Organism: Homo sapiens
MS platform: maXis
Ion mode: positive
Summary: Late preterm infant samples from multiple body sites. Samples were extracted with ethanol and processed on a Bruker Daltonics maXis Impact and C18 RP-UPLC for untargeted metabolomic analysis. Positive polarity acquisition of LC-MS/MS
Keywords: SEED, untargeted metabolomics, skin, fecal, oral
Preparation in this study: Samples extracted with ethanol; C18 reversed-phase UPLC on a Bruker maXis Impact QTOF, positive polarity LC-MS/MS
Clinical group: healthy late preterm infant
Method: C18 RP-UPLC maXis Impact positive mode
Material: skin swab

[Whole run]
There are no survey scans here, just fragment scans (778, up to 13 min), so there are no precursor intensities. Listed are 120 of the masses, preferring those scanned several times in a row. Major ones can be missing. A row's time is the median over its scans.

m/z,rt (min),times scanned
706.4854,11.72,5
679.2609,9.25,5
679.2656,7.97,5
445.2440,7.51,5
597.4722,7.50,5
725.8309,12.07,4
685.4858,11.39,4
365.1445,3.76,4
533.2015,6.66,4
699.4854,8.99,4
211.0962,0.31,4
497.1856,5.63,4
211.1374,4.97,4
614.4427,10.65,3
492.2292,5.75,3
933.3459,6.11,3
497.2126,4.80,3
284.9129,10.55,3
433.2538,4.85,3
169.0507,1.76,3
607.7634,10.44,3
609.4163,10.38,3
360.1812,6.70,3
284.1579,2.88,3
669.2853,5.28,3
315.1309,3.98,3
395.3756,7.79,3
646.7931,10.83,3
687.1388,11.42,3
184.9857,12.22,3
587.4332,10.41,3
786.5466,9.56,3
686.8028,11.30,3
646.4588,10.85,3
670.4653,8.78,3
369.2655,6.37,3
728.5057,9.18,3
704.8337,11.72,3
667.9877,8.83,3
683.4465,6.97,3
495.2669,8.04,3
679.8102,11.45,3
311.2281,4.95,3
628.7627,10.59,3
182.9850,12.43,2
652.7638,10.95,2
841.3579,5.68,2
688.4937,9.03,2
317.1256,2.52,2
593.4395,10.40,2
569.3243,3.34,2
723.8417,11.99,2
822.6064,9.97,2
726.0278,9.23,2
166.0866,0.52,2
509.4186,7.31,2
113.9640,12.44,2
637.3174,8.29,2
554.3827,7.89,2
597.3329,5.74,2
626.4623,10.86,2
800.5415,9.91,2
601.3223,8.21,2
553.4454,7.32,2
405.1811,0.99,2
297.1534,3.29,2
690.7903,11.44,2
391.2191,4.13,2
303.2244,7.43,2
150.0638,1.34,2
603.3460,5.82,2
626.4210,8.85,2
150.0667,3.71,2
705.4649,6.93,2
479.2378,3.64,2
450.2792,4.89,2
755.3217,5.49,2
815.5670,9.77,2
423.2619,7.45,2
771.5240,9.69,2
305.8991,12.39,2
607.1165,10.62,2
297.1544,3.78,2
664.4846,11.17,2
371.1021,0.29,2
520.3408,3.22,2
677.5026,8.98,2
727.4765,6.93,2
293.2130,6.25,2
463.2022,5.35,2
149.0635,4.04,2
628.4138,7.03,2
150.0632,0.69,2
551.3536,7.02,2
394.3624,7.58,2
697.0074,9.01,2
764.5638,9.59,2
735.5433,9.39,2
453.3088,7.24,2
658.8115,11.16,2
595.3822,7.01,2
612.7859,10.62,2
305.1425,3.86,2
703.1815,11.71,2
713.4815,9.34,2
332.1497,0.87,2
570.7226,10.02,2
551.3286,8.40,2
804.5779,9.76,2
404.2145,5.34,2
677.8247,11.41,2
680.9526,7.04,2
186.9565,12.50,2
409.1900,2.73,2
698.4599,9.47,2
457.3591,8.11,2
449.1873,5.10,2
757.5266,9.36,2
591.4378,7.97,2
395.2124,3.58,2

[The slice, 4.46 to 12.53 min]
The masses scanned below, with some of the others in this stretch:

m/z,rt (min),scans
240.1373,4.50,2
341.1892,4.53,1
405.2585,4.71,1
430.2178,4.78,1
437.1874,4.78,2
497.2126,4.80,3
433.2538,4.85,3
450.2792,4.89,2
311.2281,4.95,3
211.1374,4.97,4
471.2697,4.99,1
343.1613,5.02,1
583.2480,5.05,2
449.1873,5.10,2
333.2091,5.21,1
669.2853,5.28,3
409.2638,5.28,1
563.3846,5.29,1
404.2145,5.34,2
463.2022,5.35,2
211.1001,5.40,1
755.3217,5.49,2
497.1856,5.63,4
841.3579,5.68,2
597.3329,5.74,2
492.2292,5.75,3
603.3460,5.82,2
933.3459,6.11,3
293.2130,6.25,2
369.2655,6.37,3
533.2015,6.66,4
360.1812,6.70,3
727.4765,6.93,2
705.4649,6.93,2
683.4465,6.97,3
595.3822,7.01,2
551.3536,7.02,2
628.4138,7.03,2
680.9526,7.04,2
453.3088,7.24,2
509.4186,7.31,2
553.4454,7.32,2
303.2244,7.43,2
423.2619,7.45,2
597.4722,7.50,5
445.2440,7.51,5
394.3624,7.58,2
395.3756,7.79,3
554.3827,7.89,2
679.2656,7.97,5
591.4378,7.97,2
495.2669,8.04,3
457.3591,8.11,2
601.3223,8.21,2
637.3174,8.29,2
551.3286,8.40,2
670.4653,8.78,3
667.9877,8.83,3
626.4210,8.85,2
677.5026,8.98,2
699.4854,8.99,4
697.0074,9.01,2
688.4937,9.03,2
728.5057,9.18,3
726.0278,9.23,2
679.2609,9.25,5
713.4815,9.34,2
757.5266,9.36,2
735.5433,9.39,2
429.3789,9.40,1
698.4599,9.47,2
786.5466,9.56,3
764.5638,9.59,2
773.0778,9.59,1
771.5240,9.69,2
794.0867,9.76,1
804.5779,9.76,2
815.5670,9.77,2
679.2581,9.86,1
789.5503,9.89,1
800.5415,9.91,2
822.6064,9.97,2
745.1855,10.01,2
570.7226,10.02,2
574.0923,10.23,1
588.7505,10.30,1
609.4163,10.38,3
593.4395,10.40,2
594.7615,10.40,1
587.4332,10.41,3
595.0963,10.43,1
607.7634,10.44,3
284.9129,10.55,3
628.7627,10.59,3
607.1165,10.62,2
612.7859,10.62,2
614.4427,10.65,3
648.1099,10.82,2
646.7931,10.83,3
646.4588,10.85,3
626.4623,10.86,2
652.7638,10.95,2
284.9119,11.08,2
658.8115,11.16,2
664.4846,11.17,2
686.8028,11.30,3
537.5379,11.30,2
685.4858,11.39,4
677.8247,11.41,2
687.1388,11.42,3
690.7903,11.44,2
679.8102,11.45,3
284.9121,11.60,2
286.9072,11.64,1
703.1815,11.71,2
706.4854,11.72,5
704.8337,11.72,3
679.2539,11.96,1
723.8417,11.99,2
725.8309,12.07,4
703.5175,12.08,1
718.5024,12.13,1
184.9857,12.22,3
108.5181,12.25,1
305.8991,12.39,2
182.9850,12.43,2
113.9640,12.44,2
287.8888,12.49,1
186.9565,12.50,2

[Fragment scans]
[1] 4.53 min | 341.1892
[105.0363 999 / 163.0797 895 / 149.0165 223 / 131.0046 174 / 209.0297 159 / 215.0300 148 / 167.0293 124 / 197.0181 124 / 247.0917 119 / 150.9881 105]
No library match. Candidate ion formulas, none certain: C17H29N2O3S+, score 0.09.

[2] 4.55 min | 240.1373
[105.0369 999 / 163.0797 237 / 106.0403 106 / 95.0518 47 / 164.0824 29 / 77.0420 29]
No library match. Candidate ion formulas, none certain: C8H22N3O3S+, score 0.31.

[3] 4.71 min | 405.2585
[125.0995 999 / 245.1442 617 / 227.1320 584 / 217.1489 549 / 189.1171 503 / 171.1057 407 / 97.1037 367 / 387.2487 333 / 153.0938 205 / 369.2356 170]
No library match. Formula: undetermined. Losses from the precursor: H2O to 387.2487, 2 H2O to 369.2356.

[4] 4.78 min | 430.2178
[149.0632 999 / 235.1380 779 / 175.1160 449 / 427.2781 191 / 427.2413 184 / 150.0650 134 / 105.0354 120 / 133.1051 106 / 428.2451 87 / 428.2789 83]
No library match. Candidate ion formulas, none certain: C23H32N3O3S+, score 0.12.

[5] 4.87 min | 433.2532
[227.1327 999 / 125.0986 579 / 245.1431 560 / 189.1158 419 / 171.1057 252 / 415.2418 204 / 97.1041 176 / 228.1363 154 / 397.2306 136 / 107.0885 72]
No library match. Formula: undetermined. Losses from the precursor: H2O to 415.2418, 2 H2O to 397.2306.

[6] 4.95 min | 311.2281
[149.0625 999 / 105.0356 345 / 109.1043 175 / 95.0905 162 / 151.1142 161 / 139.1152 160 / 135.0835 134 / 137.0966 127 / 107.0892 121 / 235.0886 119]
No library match. Formula: undetermined.

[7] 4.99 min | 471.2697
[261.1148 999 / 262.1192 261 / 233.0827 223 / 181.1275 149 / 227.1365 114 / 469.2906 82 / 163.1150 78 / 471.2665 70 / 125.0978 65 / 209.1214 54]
Best ion formula, uncertain: C26H40NaO6+. Another ion of the same compound would help confirm this. Estimated probability 0.58.

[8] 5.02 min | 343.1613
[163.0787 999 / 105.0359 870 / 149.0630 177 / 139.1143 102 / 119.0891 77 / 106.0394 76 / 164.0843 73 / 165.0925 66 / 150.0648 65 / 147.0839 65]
Best ion formula, uncertain: C20H24ClN2O+. A better scan would help confirm this. Some main peaks are unassigned, so the spectrum may be mixed.

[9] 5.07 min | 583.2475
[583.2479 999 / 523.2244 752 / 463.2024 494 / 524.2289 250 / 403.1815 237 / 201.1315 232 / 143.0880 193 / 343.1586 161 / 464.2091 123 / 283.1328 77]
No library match. Formula: undetermined. Losses from the precursor: C2H4O2 to 523.2244, C6H12O6 to 403.1815.

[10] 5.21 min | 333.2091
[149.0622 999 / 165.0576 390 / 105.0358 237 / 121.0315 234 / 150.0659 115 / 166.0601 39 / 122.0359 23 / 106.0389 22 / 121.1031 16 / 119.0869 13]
Best ion formula, uncertain: C20H29O4+. A better scan would help confirm this. Some main peaks are unassigned, so the spectrum may be mixed.

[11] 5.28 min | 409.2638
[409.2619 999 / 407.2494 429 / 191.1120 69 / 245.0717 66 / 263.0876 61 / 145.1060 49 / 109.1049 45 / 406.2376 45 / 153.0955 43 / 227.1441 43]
Best ion formula, uncertain: C23H37O6+. A better scan would help confirm this.

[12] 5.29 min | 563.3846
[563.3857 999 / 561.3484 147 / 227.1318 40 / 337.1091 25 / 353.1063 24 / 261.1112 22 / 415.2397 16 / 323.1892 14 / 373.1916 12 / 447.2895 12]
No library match. Formula: undetermined.

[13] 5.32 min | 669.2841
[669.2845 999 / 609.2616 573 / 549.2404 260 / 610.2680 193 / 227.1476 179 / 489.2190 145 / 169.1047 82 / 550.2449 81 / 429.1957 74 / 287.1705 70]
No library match. Formula: undetermined. Losses from the precursor: C2H4O2 to 609.2616, C6H12O6 to 489.2190.

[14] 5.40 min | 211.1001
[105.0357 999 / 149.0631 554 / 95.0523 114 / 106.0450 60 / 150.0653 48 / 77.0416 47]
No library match. Candidate ion formulas, none certain: C8H19O4S+, score 0.19.

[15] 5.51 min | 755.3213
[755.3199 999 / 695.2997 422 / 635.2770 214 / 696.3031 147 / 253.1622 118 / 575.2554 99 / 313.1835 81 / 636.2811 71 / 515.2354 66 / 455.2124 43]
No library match. Formula: undetermined. Losses from the precursor: C2H4O2 to 695.2997, C6H12O6 to 575.2554.

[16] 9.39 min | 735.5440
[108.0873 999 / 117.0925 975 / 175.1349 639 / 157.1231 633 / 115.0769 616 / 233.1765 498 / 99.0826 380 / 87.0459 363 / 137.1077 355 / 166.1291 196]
Best ion formula, uncertain: C42H76N2O6P+. A better scan would help confirm this. Estimated probability 0.84.

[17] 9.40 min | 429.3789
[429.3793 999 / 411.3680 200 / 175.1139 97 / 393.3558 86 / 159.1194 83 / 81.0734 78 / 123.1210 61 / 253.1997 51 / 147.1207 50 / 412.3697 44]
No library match. Candidate ion formulas, none certain: C23H49N4O3+, score 0.10. Losses from the precursor: H2O to 411.3680, 2 H2O to 393.3558.

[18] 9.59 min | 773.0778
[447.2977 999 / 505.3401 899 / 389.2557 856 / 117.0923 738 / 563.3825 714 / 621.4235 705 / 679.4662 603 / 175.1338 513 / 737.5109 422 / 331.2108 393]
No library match. Formula: undetermined.

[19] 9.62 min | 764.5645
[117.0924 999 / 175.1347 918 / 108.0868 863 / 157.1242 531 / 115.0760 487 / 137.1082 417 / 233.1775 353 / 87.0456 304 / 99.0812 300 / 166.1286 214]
Tentatively the lipid PC O-36:6 (C44H78NO7P, [M+H]+). A better scan would help confirm this. Estimated probability 0.66.

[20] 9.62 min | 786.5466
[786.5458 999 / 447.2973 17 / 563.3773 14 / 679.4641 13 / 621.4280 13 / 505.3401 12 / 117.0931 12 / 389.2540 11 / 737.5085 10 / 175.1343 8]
Appears at about the same time as scan 19, and together they fit one molecule, C44H78NO7P, as [M+H]+ there and [M+Na]+ here. Probably PC O-36:6, C44H78NO7P, as [M+Na]+. Another ion of the same compound would help confirm this. Estimated probability 0.71.

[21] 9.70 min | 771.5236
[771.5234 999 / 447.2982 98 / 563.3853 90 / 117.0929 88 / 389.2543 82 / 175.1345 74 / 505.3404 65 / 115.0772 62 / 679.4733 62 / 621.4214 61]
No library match. Formula: undetermined. Fragments with one fitting formula: 117.0929 C6H13O2+, 115.0772 C6H11O2+.

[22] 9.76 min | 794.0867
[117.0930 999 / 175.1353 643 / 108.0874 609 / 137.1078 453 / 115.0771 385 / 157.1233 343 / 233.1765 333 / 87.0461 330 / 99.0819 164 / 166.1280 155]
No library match. Formula: undetermined. Fragments with one fitting formula: 117.0930 C6H13O2+, 87.0461 C4H7O2+.

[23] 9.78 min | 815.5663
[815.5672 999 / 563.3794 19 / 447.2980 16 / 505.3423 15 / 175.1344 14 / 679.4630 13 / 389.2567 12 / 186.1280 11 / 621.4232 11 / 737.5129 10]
Best ion formula, uncertain: C46H81NaO8P+. Another ion of the same compound would help confirm this. Estimated probability 0.53.

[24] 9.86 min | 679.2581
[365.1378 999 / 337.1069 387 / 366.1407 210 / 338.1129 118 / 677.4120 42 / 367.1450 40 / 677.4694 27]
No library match. Candidate ion formulas, none certain: C33H43O15+, score 0.32.

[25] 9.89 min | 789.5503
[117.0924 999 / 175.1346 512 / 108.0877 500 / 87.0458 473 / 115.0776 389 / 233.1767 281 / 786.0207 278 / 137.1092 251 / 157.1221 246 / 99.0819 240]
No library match. Formula: undetermined. Fragments with one fitting formula: 137.1092 C8H13N2+, 87.0458 C4H7O2+.

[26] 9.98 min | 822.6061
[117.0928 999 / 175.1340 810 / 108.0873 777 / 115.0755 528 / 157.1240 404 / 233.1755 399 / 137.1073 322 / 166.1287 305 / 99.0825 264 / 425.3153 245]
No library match. Formula: undetermined. Fragments with one fitting formula: 117.0928 C6H13O2+, 99.0825 C6H11O+.

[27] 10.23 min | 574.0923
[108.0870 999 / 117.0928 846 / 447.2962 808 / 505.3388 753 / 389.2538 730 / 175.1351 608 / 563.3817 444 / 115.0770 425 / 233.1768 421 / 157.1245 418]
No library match. Formula: undetermined. Fragments with one fitting formula: 117.0928 C6H13O2+.

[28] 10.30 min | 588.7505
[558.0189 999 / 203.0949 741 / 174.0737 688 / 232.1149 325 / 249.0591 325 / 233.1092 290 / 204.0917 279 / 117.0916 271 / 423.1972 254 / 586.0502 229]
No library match. Formula: undetermined.

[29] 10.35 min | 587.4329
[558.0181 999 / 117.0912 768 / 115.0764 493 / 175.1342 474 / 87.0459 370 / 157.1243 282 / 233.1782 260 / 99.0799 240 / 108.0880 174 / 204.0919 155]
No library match. Formula: undetermined. Fragments with one fitting formula: 157.1243 C9H17O2+, 87.0459 C4H7O2+.

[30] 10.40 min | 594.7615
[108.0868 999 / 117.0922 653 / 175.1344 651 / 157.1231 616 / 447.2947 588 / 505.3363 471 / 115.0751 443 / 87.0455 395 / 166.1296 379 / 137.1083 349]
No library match. Formula: undetermined. Fragments with one fitting formula: 137.1083 C8H13N2+, 87.0455 C4H7O2+.

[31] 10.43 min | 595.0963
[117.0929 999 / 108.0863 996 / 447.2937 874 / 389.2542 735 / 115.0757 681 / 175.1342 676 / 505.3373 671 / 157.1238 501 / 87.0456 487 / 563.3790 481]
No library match. Formula: undetermined. Fragments with one fitting formula: 117.0929 C6H13O2+, 87.0456 C4H7O2+.

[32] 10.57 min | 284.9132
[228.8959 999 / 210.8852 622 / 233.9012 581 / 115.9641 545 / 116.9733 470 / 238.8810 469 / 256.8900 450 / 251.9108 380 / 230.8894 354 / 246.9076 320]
Likely inorganic or metal-containing ion. Estimated probability 0.80.

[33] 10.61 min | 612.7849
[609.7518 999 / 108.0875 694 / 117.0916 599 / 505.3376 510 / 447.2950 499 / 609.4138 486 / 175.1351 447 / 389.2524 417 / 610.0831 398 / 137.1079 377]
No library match. Formula: undetermined.

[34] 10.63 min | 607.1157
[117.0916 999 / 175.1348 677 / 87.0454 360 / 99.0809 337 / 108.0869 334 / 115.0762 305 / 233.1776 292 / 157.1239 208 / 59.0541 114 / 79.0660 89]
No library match. Formula: undetermined. Fragments with one fitting formula: 87.0454 C4H7O2+.

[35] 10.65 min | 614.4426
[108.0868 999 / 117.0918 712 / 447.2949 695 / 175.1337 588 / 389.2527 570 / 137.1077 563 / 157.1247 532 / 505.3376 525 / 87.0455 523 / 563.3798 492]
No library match. Formula: undetermined. Fragments with one fitting formula: 87.0455 C4H7O2+.

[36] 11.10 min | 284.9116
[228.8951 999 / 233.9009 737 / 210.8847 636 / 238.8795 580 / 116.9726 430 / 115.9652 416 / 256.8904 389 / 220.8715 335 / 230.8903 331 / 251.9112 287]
Likely inorganic or metal-containing ion. Estimated probability 0.80.

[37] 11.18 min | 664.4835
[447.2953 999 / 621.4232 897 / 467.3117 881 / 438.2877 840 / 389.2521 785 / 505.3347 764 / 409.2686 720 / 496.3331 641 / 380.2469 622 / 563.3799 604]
Best ion formula, uncertain: C35H71NO8P+. Another ion of the same compound would help confirm this.

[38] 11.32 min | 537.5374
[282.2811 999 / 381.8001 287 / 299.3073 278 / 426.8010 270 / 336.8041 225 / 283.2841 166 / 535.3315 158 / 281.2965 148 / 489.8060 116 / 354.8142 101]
[M+H]+ of C34H68N2O2; a weak lead is N-[2-(hexadecanoylamino)ethyl]hexadecanamide, CCCCCCCCCCCCCCCC(=O)NCCNC(=O)CCCCCCCCCCCCCCC or something close to it. Estimated probability 0.65. Class: Fatty Acyls.

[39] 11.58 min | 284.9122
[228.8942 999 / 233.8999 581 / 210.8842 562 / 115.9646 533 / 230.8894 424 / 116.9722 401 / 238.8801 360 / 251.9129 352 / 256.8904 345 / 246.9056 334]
Likely inorganic or metal-containing ion. Estimated probability 0.80.

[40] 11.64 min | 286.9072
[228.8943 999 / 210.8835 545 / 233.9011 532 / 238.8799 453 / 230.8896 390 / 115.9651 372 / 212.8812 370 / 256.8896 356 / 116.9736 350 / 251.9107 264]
Likely inorganic or metal-containing ion. Estimated probability 0.80.

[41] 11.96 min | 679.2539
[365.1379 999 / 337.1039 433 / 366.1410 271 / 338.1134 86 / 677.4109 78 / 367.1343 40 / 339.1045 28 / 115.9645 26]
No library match. Candidate ion formulas, none certain: C40H39O10+, score 0.21.

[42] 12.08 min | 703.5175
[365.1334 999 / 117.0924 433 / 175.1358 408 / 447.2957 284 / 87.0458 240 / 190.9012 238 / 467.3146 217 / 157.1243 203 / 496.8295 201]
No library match. Formula: undetermined. Fragments with one fitting formula: 157.1243 C9H17O2+, 87.0458 C4H7O2+.

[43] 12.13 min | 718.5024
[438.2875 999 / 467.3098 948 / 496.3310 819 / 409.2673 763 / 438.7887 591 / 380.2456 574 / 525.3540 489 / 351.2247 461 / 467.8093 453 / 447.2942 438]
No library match. Candidate ion formulas, none certain: C38H73NO9P+, score 0.14.

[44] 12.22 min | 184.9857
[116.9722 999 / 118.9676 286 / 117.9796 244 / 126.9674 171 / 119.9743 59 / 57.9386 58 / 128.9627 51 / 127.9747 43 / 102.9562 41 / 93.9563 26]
Likely inorganic or metal-containing ion. Estimated probability 0.80.

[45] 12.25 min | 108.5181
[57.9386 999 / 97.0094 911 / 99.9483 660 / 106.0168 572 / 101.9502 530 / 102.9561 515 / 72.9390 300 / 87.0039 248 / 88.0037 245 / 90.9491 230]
Likely inorganic or metal-containing ion. A better scan would help confirm this. Estimated probability 0.78.

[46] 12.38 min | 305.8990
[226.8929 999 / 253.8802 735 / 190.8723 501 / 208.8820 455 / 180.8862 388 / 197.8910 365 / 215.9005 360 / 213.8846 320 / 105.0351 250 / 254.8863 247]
Likely inorganic or metal-containing ion. Estimated probability 0.80.

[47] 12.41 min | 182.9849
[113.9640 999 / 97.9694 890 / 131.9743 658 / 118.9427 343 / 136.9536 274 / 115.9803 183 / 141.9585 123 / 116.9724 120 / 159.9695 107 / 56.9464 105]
Likely inorganic or metal-containing ion. Estimated probability 0.80.

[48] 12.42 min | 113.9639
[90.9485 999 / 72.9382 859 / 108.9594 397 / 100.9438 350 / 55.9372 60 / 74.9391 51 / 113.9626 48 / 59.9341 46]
Likely inorganic or metal-containing ion. Estimated probability 0.80.

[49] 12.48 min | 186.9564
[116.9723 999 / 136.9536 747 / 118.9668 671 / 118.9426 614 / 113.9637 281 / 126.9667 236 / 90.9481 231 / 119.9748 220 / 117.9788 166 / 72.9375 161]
Likely inorganic or metal-containing ion. Estimated probability 0.80.

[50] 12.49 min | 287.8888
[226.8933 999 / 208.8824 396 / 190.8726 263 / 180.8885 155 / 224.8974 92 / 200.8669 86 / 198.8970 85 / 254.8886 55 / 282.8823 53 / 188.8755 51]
Likely inorganic or metal-containing ion. Estimated probability 0.80.

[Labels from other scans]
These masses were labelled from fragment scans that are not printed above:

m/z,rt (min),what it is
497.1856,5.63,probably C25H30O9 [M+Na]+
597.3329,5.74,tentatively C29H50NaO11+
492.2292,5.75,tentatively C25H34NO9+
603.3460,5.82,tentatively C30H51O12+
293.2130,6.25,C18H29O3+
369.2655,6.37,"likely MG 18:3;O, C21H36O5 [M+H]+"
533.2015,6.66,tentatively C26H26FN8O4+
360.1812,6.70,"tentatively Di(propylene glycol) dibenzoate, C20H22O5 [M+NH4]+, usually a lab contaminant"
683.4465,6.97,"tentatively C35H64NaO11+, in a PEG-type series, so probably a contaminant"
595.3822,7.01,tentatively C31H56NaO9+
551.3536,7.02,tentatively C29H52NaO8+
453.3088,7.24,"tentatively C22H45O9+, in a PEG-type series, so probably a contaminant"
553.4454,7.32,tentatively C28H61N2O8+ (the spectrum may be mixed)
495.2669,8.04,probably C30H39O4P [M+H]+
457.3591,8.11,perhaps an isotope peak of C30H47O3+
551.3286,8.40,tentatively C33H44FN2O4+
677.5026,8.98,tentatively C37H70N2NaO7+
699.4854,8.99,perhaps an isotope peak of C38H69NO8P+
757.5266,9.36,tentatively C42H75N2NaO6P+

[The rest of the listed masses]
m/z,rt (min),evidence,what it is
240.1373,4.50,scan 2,unknown
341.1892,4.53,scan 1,unknown
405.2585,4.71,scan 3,unknown
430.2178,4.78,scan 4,unknown
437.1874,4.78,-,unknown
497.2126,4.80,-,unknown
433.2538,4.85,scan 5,unknown
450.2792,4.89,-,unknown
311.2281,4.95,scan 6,unknown
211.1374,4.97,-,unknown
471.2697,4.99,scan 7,tentatively C26H40NaO6+
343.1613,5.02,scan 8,tentatively C20H24ClN2O+ (the spectrum may be mixed)
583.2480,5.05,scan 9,unknown
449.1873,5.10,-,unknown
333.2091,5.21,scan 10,tentatively C20H29O4+ (the spectrum may be mixed)
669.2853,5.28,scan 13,unknown
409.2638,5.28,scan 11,tentatively C23H37O6+
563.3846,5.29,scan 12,unknown
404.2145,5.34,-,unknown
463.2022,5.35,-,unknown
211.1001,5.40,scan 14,unknown
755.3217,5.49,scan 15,unknown
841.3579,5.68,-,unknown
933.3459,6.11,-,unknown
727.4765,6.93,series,"likely an ethoxylated polymer, in a series with steps of C2H4O"
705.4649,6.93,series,"likely an ethoxylated polymer, in a series with steps of C2H4O"
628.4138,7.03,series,"likely an ethoxylated polymer, in a series with steps of C2H4O"
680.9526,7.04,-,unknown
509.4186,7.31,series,"likely an ethoxylated polymer, in a series with steps of C2H4O"
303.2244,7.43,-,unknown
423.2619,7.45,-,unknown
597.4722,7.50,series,"likely an ethoxylated polymer, in a series with steps of C2H4O"
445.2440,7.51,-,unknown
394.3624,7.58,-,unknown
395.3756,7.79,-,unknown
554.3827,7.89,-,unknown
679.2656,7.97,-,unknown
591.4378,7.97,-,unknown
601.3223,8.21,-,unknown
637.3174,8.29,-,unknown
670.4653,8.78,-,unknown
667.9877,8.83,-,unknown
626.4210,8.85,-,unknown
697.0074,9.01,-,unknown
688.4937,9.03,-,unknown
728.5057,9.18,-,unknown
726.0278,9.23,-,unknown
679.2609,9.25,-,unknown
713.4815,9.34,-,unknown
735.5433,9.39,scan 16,tentatively C42H76N2O6P+
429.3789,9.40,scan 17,unknown
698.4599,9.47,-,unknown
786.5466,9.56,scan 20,"likely PC O-36:6, C44H78NO7P [M+Na]+"
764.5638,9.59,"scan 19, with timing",probably [M+H]+ of the molecule that gives 786.5466 (likely PC O-36:6)
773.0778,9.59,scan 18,unknown
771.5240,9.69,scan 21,unknown
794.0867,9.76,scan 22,unknown
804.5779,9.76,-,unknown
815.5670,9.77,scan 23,tentatively C46H81NaO8P+
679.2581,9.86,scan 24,unknown
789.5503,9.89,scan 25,unknown
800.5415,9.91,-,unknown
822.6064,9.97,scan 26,unknown
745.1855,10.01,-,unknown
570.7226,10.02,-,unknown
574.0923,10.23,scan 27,unknown
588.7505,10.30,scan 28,unknown
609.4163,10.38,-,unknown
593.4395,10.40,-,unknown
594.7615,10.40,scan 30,unknown
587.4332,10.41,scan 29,unknown
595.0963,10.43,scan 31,unknown
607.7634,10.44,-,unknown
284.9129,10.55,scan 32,probably an inorganic or metal-containing ion
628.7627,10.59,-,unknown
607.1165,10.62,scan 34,unknown
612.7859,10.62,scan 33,unknown
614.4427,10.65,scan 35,unknown
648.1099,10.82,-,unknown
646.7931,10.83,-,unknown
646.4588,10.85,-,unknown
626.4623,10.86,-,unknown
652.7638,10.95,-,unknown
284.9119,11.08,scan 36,probably an inorganic or metal-containing ion
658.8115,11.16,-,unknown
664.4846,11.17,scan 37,tentatively C35H71NO8P+
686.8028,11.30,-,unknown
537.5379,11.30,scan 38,"tentatively N-[2-(hexadecanoylamino)ethyl]hexadecanamide or an isomer, C34H68N2O2 [M+H]+, usually a lab contaminant"
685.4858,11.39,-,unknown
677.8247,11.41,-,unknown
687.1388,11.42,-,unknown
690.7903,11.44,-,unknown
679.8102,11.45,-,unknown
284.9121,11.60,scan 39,probably an inorganic or metal-containing ion
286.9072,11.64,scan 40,probably an inorganic or metal-containing ion
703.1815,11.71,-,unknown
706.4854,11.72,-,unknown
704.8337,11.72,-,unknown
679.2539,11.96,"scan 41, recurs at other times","unknown (perhaps background, or a peak's tail)"
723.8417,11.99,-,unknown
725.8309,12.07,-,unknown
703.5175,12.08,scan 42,unknown
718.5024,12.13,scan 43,unknown
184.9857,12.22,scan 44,probably an inorganic or metal-containing ion
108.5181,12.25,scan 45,probably an inorganic or metal-containing ion
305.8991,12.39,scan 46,probably an inorganic or metal-containing ion
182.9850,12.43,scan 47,probably an inorganic or metal-containing ion
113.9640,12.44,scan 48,probably an inorganic or metal-containing ion
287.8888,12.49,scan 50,probably an inorganic or metal-containing ion
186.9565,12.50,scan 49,probably an inorganic or metal-containing ion

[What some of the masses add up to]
- At 9.56 min, 2 masses probably come from one molecule, likely PC O-36:6 (C44H78NO7P): 786.5466 [M+Na]+ and 764.5638 [M+H]+.